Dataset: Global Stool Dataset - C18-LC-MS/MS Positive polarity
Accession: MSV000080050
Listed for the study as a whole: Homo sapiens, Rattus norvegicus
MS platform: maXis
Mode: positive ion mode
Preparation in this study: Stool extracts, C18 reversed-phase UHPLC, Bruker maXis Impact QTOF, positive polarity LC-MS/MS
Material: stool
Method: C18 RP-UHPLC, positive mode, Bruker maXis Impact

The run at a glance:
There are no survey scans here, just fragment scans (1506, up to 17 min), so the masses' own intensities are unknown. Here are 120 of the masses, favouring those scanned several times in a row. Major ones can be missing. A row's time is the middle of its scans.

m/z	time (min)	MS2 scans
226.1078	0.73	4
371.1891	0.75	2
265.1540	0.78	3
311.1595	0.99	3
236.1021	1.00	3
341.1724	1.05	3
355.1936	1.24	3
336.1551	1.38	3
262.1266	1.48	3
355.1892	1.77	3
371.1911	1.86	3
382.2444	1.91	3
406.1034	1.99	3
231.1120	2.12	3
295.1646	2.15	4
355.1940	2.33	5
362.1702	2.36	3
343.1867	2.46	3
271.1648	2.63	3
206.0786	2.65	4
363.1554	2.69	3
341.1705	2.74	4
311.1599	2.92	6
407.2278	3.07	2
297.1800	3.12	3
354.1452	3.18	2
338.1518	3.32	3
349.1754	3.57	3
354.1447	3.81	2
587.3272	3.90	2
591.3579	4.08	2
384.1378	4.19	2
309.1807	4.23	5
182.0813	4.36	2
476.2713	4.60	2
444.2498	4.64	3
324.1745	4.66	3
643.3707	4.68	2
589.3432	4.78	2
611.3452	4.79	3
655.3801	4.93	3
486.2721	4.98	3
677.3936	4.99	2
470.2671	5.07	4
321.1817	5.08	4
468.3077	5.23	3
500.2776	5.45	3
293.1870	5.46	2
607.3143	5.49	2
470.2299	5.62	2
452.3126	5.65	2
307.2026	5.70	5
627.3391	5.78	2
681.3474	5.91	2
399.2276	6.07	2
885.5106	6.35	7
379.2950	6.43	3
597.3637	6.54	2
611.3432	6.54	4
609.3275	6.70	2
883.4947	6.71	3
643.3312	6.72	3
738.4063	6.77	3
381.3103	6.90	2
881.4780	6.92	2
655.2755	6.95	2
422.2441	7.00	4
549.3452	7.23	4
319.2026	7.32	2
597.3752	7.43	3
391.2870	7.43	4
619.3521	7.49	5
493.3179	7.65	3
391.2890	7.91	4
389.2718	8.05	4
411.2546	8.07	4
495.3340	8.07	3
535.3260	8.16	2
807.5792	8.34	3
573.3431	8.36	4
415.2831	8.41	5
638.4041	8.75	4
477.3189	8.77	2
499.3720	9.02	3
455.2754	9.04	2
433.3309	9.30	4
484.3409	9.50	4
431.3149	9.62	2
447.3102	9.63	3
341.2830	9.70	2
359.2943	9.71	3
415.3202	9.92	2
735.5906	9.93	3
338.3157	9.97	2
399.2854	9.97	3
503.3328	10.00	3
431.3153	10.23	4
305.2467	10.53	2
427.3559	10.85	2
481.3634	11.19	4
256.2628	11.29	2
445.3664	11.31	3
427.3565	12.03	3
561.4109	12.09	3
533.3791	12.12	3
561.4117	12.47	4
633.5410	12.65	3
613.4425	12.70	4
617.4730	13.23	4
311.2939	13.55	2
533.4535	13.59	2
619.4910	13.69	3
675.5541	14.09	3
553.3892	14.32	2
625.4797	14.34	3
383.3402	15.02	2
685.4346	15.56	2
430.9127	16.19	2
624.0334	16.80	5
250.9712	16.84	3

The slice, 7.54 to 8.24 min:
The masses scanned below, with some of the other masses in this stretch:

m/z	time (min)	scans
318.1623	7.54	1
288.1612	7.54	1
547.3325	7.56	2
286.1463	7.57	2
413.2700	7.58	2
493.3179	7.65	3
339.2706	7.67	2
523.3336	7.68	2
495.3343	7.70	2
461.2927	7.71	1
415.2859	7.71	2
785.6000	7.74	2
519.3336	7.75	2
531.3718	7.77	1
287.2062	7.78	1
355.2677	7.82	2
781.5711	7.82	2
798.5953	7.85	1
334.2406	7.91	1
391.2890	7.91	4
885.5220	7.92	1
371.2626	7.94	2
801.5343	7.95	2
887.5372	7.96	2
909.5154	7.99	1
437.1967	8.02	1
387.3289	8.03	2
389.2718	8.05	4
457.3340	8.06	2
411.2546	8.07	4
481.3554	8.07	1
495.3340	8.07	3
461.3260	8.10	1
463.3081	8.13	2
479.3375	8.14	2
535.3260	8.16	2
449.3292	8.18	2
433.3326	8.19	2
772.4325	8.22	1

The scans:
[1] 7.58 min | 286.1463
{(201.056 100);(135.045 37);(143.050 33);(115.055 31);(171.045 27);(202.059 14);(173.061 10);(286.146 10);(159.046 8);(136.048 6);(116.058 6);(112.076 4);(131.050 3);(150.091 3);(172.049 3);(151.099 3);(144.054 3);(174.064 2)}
[M+H]+, C17H19NO3, O=C(C=CC=Cc1ccc2c(c1)OCO2)N1CCCCC1, Piperine [level 2]. Belongs to Alkaloids and derivatives.
Assigned peaks:
112.076: C6H10NO+ (*C(=O)N1CCCCC1)
115.055: C9H7+
131.050: C9H7O+
135.045: C8H7O2+
143.050: C10H7O+
150.091: C9H12NO+
171.045: C11H7O2+
173.061: C11H9O2+ (*C=CC=Cc1ccc2c(c1)OCO2)
286.146: C17H20NO3+ precursor

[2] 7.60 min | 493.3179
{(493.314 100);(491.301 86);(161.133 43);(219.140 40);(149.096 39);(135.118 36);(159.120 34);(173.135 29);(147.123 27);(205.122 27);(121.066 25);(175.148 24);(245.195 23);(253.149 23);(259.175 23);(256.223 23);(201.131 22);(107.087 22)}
Best ion formula, uncertain: C28H45O7+. This scan alone may not settle the call. Much of the strong signal is not assigned to this ion.

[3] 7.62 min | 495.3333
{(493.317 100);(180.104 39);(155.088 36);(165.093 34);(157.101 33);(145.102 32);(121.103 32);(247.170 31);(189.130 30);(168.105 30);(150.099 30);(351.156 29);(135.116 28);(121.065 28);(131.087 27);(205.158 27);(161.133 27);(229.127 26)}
Small ions: 161.133 C12H17+, 157.101 C12H13+, 145.102 C11H13+.

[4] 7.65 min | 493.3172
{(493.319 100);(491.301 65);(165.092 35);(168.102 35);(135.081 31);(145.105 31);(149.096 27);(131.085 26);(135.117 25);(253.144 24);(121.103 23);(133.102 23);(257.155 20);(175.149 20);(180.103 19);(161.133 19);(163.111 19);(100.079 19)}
Best ion formula, uncertain: C28H45O7+. This scan alone may not settle the call. Confidence 0.67.
Assigned peaks:
121.103: C9H13+
131.085: C10H11+
133.102: C10H13+
135.081: C9H11O+
135.117: C10H15+
149.096: C10H13O+
161.133: C12H17+
163.111: C11H15O+
165.092: C10H13O2+
175.149: C13H19+
253.144: C14H21O4+
257.155: C17H21O2+
493.319: C28H45O7+ precursor

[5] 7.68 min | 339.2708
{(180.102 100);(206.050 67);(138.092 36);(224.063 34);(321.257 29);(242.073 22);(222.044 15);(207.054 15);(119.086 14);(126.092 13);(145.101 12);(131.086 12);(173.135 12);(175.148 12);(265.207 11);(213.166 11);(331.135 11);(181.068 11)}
Best ion formula, uncertain: C24H35O+. This scan alone may not settle the call. Much of the strong signal is not assigned to this ion.

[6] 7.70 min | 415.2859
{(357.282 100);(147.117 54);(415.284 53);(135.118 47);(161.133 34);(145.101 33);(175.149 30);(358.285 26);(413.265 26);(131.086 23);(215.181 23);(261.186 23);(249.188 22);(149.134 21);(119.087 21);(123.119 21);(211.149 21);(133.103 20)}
Ion formula C24H40NaO4+; adduct and structure open. Confidence 1.00.
Assigned peaks:
131.086: C10H11+
135.118: C10H15+
145.101: C11H13+
147.117: C11H15+
161.133: C12H17+
175.149: C13H19+
211.149: C16H19+
215.181: C16H23+
261.186: C17H25O2+
415.284: C24H40NaO4+ precursor

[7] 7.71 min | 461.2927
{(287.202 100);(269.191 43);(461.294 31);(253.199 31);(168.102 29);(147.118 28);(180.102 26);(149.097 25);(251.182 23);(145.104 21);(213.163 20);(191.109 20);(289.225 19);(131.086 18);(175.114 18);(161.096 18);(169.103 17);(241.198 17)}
Small ions: 147.118 C11H15+, 131.086 C10H11+.

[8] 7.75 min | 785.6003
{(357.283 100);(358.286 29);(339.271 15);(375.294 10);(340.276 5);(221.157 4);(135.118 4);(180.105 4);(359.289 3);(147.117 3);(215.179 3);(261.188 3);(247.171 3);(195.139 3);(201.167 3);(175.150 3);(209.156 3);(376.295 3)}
Ion formula C48H81O8+; adduct and structure open. This scan alone may not settle the call. Much of the strong signal is not assigned to this ion.

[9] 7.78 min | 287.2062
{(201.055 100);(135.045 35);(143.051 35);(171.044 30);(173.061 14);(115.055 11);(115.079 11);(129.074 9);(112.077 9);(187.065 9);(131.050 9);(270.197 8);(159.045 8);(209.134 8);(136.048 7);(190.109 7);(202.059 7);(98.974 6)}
Not annotated.

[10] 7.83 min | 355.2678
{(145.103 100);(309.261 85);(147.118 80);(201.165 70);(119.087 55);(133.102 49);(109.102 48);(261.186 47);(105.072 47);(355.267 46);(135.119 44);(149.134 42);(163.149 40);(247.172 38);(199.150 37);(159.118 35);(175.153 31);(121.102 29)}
Mass differences fit CH2O2 to 309.261. Small ions: 163.149 C12H19+, 133.102 C10H13+, 121.102 C9H13+, 109.102 C8H13+.

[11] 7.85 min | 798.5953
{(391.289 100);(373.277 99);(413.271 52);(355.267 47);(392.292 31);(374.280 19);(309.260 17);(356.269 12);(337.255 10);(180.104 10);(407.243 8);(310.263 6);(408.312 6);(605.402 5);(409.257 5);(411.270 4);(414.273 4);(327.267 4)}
Best ion formula, uncertain: C48H80NO8+. This ion alone may not settle the call. Confidence 0.64.
Assigned peaks:
309.260: C23H33+
337.255: C17H37O6+
407.243: C23H35O6+
408.312: C24H42NO4+
409.257: C23H37O6+
605.402: C35H57O8+

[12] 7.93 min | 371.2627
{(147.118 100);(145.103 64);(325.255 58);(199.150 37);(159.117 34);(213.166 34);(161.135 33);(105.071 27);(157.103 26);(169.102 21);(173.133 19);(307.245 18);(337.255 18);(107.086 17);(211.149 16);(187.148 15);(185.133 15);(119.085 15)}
Mass differences fit CH2O2 to 325.255, CH2O2 + H2O to 307.245. Small ions: 159.117 C12H15+, 107.086 C8H11+.

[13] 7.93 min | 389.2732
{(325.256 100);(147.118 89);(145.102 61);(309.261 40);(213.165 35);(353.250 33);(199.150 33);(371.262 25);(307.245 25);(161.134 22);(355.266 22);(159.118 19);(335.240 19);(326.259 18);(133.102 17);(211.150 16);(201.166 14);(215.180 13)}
Mass differences fit H2O to 371.262, 2 H2O to 353.250, 3 H2O to 335.240, CH2O2 + H2O to 325.256. Small ions: 133.102 C10H13+. Formula candidates: C21H41O4S+ 0.24.

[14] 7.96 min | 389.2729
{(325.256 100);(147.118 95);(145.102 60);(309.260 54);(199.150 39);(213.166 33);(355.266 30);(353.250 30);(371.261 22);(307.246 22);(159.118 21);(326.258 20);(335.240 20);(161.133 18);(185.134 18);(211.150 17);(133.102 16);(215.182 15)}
Mass differences fit H2O to 371.261, 2 H2O to 353.250, 3 H2O to 335.240, CH2O2 + H2O to 325.256. Small ions: 133.102 C10H13+. Formula candidates: C21H41O4S+ 0.37.

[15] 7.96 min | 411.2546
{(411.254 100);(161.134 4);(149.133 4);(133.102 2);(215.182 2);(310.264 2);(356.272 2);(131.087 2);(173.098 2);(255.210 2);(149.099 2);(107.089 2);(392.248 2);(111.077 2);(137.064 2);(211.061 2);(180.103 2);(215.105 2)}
Best ion formula, uncertain: C24H36NaO4+. This scan alone may not settle the call.

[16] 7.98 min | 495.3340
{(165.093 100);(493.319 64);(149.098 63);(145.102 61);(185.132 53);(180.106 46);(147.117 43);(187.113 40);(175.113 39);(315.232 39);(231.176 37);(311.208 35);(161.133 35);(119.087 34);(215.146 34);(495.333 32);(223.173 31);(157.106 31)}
Small ions: 161.133 C12H17+, 147.117 C11H15+, 145.102 C11H13+.

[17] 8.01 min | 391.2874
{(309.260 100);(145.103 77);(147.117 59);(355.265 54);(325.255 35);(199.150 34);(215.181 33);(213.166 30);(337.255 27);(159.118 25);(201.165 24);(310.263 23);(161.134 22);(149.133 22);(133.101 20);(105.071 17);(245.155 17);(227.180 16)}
Tentatively 12-Ketolithocholic acid, CC(CCC(=O)O)C1CCC2C3CCC4CC(O)CCC4(C)C3CC(=O)C12C (C24H38O4, [M+H]+). Confidence 0.55. Class: Steroids and steroid derivatives.
Ranked candidates for C24H38O4 [M+H]+:
0.55 12-Ketolithocholic acid, CC(CCC(=O)O)C1CCC2C3CCC4CC(O)CCC4(C)C3CC(=O)C12C
0.05 CC(CC(O)C(=O)O)C1CCC2C3CCC4CCCCC4(C)C3CC(=O)C12C
0.04 7beta-Hydroxy-12-oxo-5beta-cholan-24-oic Acid, CC(CCC(=O)O)C1CCC2C3C(O)CC4CCCCC4(C)C3CC(=O)C12C
0.36 other
Assigned peaks:
105.071: C8H9+
133.101: C10H13+
147.117: C11H15+
149.133: C11H17+
159.118: C12H15+
201.165: C15H21+
215.181: C16H23+
227.180: C17H23+
245.155: C16H21O2+
337.255: C24H33O+ (loss of 3 H2O)
355.265: C24H35O2+ (loss of 2 H2O)

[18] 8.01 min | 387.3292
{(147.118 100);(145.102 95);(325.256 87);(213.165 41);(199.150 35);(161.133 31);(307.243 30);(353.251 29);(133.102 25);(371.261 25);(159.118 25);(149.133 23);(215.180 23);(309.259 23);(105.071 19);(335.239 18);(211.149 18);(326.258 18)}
Best ion formula, uncertain: C26H43O2+. This scan alone may not settle the call. Confidence 0.59.
Assigned peaks:
105.071: C8H9+
133.102: C10H13+
145.102: C11H13+
147.118: C11H15+
149.133: C11H17+
161.133: C12H17+
199.150: C15H19+
211.149: C16H19+
213.165: C16H21+
215.180: C16H23+
307.243: C23H31+
309.259: C23H33+

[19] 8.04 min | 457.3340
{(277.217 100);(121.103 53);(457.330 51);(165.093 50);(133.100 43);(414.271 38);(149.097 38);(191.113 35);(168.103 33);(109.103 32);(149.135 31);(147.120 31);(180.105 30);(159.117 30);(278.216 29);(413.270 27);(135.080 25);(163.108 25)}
Best ion formula, uncertain: C29H45O4+. This scan alone may not settle the call. Much of the strong signal is not assigned to this ion.

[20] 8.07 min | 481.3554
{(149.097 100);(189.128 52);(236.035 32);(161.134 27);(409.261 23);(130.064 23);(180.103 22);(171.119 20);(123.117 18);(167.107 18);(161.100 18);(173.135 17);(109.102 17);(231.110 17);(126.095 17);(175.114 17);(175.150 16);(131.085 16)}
Small ions: 131.085 C10H11+, 123.117 C9H15+, 109.102 C8H13+.

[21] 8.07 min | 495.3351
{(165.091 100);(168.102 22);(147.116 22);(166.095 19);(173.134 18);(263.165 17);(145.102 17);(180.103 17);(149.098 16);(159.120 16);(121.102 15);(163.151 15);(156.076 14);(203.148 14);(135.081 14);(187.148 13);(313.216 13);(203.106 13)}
Small ions: 145.102 C11H13+, 121.102 C9H13+.

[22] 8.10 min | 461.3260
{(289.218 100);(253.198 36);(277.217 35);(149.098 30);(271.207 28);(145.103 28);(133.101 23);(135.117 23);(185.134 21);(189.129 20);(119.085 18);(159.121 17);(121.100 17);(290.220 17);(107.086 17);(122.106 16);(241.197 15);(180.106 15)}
Best ion formula, uncertain: C28H45O5+. Confidence 0.53.
Assigned peaks:
107.086: C8H11+
119.085: C9H11+
121.100: C9H13+
133.101: C10H13+
135.117: C10H15+
185.134: C14H17+
189.129: C13H17O+
241.197: C18H25+
271.207: C19H27O+
277.217: C18H29O2+
289.218: C19H29O2+

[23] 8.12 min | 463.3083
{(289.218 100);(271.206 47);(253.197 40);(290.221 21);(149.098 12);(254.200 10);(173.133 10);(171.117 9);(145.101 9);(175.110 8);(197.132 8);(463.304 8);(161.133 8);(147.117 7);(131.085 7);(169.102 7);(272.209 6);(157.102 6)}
Ion C27H43O6+, likely [M+H]+ of C27H42O6; structure open. Confidence 0.90.
Assigned peaks:
131.085: C10H11+
145.101: C11H13+
147.117: C11H15+
157.102: C12H13+
161.133: C12H17+
169.102: C13H13+
171.117: C13H15+
173.133: C13H17+
175.110: C12H15O+
197.132: C15H17+
253.197: C19H25+
271.206: C19H27O+
289.218: C19H29O2+
463.304: C27H43O6+ precursor

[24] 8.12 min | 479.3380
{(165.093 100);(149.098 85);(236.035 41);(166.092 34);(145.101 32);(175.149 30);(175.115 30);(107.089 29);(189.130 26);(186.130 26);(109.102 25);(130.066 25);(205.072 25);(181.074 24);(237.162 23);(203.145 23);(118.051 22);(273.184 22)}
Best ion formula, uncertain: C28H47O6+.

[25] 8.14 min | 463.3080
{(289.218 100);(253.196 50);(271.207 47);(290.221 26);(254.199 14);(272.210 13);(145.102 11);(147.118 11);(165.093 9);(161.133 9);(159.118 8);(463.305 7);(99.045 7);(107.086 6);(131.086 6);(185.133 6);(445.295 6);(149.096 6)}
Ion C27H43O6+, likely [M+H]+ of C27H42O6; structure open. Confidence 0.91.
Assigned peaks:
99.045: C5H7O2+
107.086: C8H11+
131.086: C10H11+
145.102: C11H13+
147.118: C11H15+
149.096: C10H13O+
159.118: C12H15+
161.133: C12H17+
185.133: C14H17+
253.196: C19H25+
271.207: C19H27O+
289.218: C19H29O2+
445.295: C27H41O5+ (loss of H2O)
463.305: C27H43O6+ precursor

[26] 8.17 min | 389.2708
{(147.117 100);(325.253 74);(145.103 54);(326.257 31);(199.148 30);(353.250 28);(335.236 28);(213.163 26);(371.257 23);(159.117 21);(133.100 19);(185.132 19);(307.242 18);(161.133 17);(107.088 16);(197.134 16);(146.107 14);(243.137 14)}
Tentatively 3,12-Diketocholanic acid, CC(CCC(=O)O)C1CCC2C3CCC4CC(=O)CCC4(C)C3CC(=O)C12C (C24H36O4, [M+H]+). Confidence 0.68.
Ranked candidates for C24H36O4 [M+H]+:
0.68 3,12-Diketocholanic acid, CC(CCC(=O)O)C1CCC2C3CCC4CC(=O)CCC4(C)C3CC(=O)C12C
0.03 7,12-Dioxo-5beta-cholan-24-oic acid, CC(CCC(=O)O)C1CCC2C3C(=O)CC4CCCCC4(C)C3CC(=O)C12C
0.29 other
Assigned peaks:
133.100: C10H13+
147.117: C11H15+
159.117: C12H15+
161.133: C12H17+
185.132: C14H17+
197.134: C15H17+
199.148: C15H19+
213.163: C16H21+
243.137: C16H19O2+
307.242: C23H31+
325.253: C23H33O+ (loss of CH2O2 + H2O)
335.236: C24H31O+ (loss of 3 H2O)
353.250: C24H33O2+ (loss of 2 H2O)
371.257: C24H35O3+ (loss of H2O)

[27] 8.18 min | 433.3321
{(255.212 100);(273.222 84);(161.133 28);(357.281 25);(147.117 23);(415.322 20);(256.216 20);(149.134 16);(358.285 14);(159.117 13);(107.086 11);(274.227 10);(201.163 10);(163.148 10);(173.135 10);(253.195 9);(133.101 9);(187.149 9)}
Ion formula C27H45O4+; adduct and structure open. Confidence 1.00.
Assigned peaks:
107.086: C8H11+
133.101: C10H13+
147.117: C11H15+
159.117: C12H15+
161.133: C12H17+
163.148: C12H19+
187.149: C14H19+
201.163: C15H21+
255.212: C19H27+
273.222: C19H29O+
357.281: C24H37O2+ (loss of C3H8O2)
415.322: C27H43O3+ (loss of H2O)

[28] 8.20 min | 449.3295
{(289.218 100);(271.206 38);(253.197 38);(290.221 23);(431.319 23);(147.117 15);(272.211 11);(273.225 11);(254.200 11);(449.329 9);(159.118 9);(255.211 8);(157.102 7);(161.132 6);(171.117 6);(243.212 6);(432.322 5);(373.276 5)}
Ion C27H45O5+, likely [M+H]+ of C27H44O5; structure open. Confidence 0.97. Class: Steroids and steroid derivatives.
Assigned peaks:
147.117: C11H15+
157.102: C12H13+
159.118: C12H15+
161.132: C12H17+
171.117: C13H15+
243.212: C18H27+
255.211: C19H27+
271.206: C19H27O+
289.218: C19H29O2+
373.276: C24H37O3+ (loss of C3H8O2)
431.319: C27H43O4+ (loss of H2O)
449.329: C27H45O5+ precursor

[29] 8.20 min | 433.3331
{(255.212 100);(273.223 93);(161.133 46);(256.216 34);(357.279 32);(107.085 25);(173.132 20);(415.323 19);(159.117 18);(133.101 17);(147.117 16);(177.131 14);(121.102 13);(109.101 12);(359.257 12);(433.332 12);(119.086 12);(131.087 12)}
Ion C27H45O4+, likely [M+H]+ of C27H44O4; structure open. Confidence 0.94.
Assigned peaks:
107.085: C8H11+
109.101: C8H13+
119.086: C9H11+
121.102: C9H13+
131.087: C10H11+
133.101: C10H13+
147.117: C11H15+
159.117: C12H15+
161.133: C12H17+
173.132: C13H17+
255.212: C19H27+
273.223: C19H29O+
357.279: C24H37O2+ (loss of C3H8O2)
359.257: C23H35O3+ (loss of C4H10O)
415.323: C27H43O3+ (loss of H2O)
433.332: C27H45O4+ precursor

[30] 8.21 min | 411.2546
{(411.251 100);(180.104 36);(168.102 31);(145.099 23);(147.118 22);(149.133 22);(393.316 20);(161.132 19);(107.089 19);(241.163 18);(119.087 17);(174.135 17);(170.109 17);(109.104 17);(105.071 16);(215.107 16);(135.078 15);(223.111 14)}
Appears at about the same time as scan 26, and together they fit one molecule, C24H36O4, as [M+H]+ there and [M+Na]+ here. That would make the ion C24H36NaO4+.

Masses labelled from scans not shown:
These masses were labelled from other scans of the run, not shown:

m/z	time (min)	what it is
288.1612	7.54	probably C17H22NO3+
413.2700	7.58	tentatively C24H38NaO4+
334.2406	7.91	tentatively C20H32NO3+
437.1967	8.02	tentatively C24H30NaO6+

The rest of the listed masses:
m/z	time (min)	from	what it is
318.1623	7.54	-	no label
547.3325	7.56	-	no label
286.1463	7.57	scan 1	putatively Piperine, C17H19NO3 [M+H]+
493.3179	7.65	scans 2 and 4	tentatively C28H45O7+ (the spectrum may be mixed)
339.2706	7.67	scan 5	tentatively C24H35O+ (the spectrum may be mixed)
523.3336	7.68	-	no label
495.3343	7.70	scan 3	no label
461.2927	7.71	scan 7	no label
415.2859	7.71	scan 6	C24H40NaO4+
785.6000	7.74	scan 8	probably C48H81O8+ (the spectrum may be mixed)
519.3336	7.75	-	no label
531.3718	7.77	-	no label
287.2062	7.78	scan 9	no label
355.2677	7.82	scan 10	no label
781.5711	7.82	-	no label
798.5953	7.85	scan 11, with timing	probably [2M+NH4]+ of the molecule that gives 391.2890 (tentatively 12-Ketolithocholic acid)
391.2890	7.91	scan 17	tentatively 12-Ketolithocholic acid, C24H38O4 [M+H]+
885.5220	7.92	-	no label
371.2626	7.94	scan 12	no label
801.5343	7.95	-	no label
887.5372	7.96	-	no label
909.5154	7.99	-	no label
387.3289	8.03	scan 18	tentatively C26H43O2+
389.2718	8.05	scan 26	tentatively 3,12-Diketocholanic acid, C24H36O4 [M+H]+
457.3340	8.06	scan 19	tentatively C29H45O4+ (the spectrum may be mixed)
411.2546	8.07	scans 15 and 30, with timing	probably [M+Na]+ of the molecule that gives 389.2718 (tentatively 3,12-Diketocholanic acid)
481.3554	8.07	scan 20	no label
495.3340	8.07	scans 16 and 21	no label
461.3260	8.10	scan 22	tentatively C28H45O5+
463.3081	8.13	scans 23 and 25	probably C27H42O6 [M+H]+
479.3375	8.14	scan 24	tentatively C28H47O6+
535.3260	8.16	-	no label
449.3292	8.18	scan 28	probably C27H44O5 [M+H]+
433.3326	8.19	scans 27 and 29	probably C27H44O4 [M+H]+
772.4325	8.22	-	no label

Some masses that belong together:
- At 7.91 min, 2 masses probably come from one molecule, tentatively 12-Ketolithocholic acid (C24H38O4): 391.2890 [M+H]+ and 798.5953 [2M+NH4]+.
- At 8.05 min, 2 masses probably come from one molecule, tentatively 3,12-Diketocholanic acid (C24H36O4): 389.2718 [M+H]+ and 411.2546 [M+Na]+.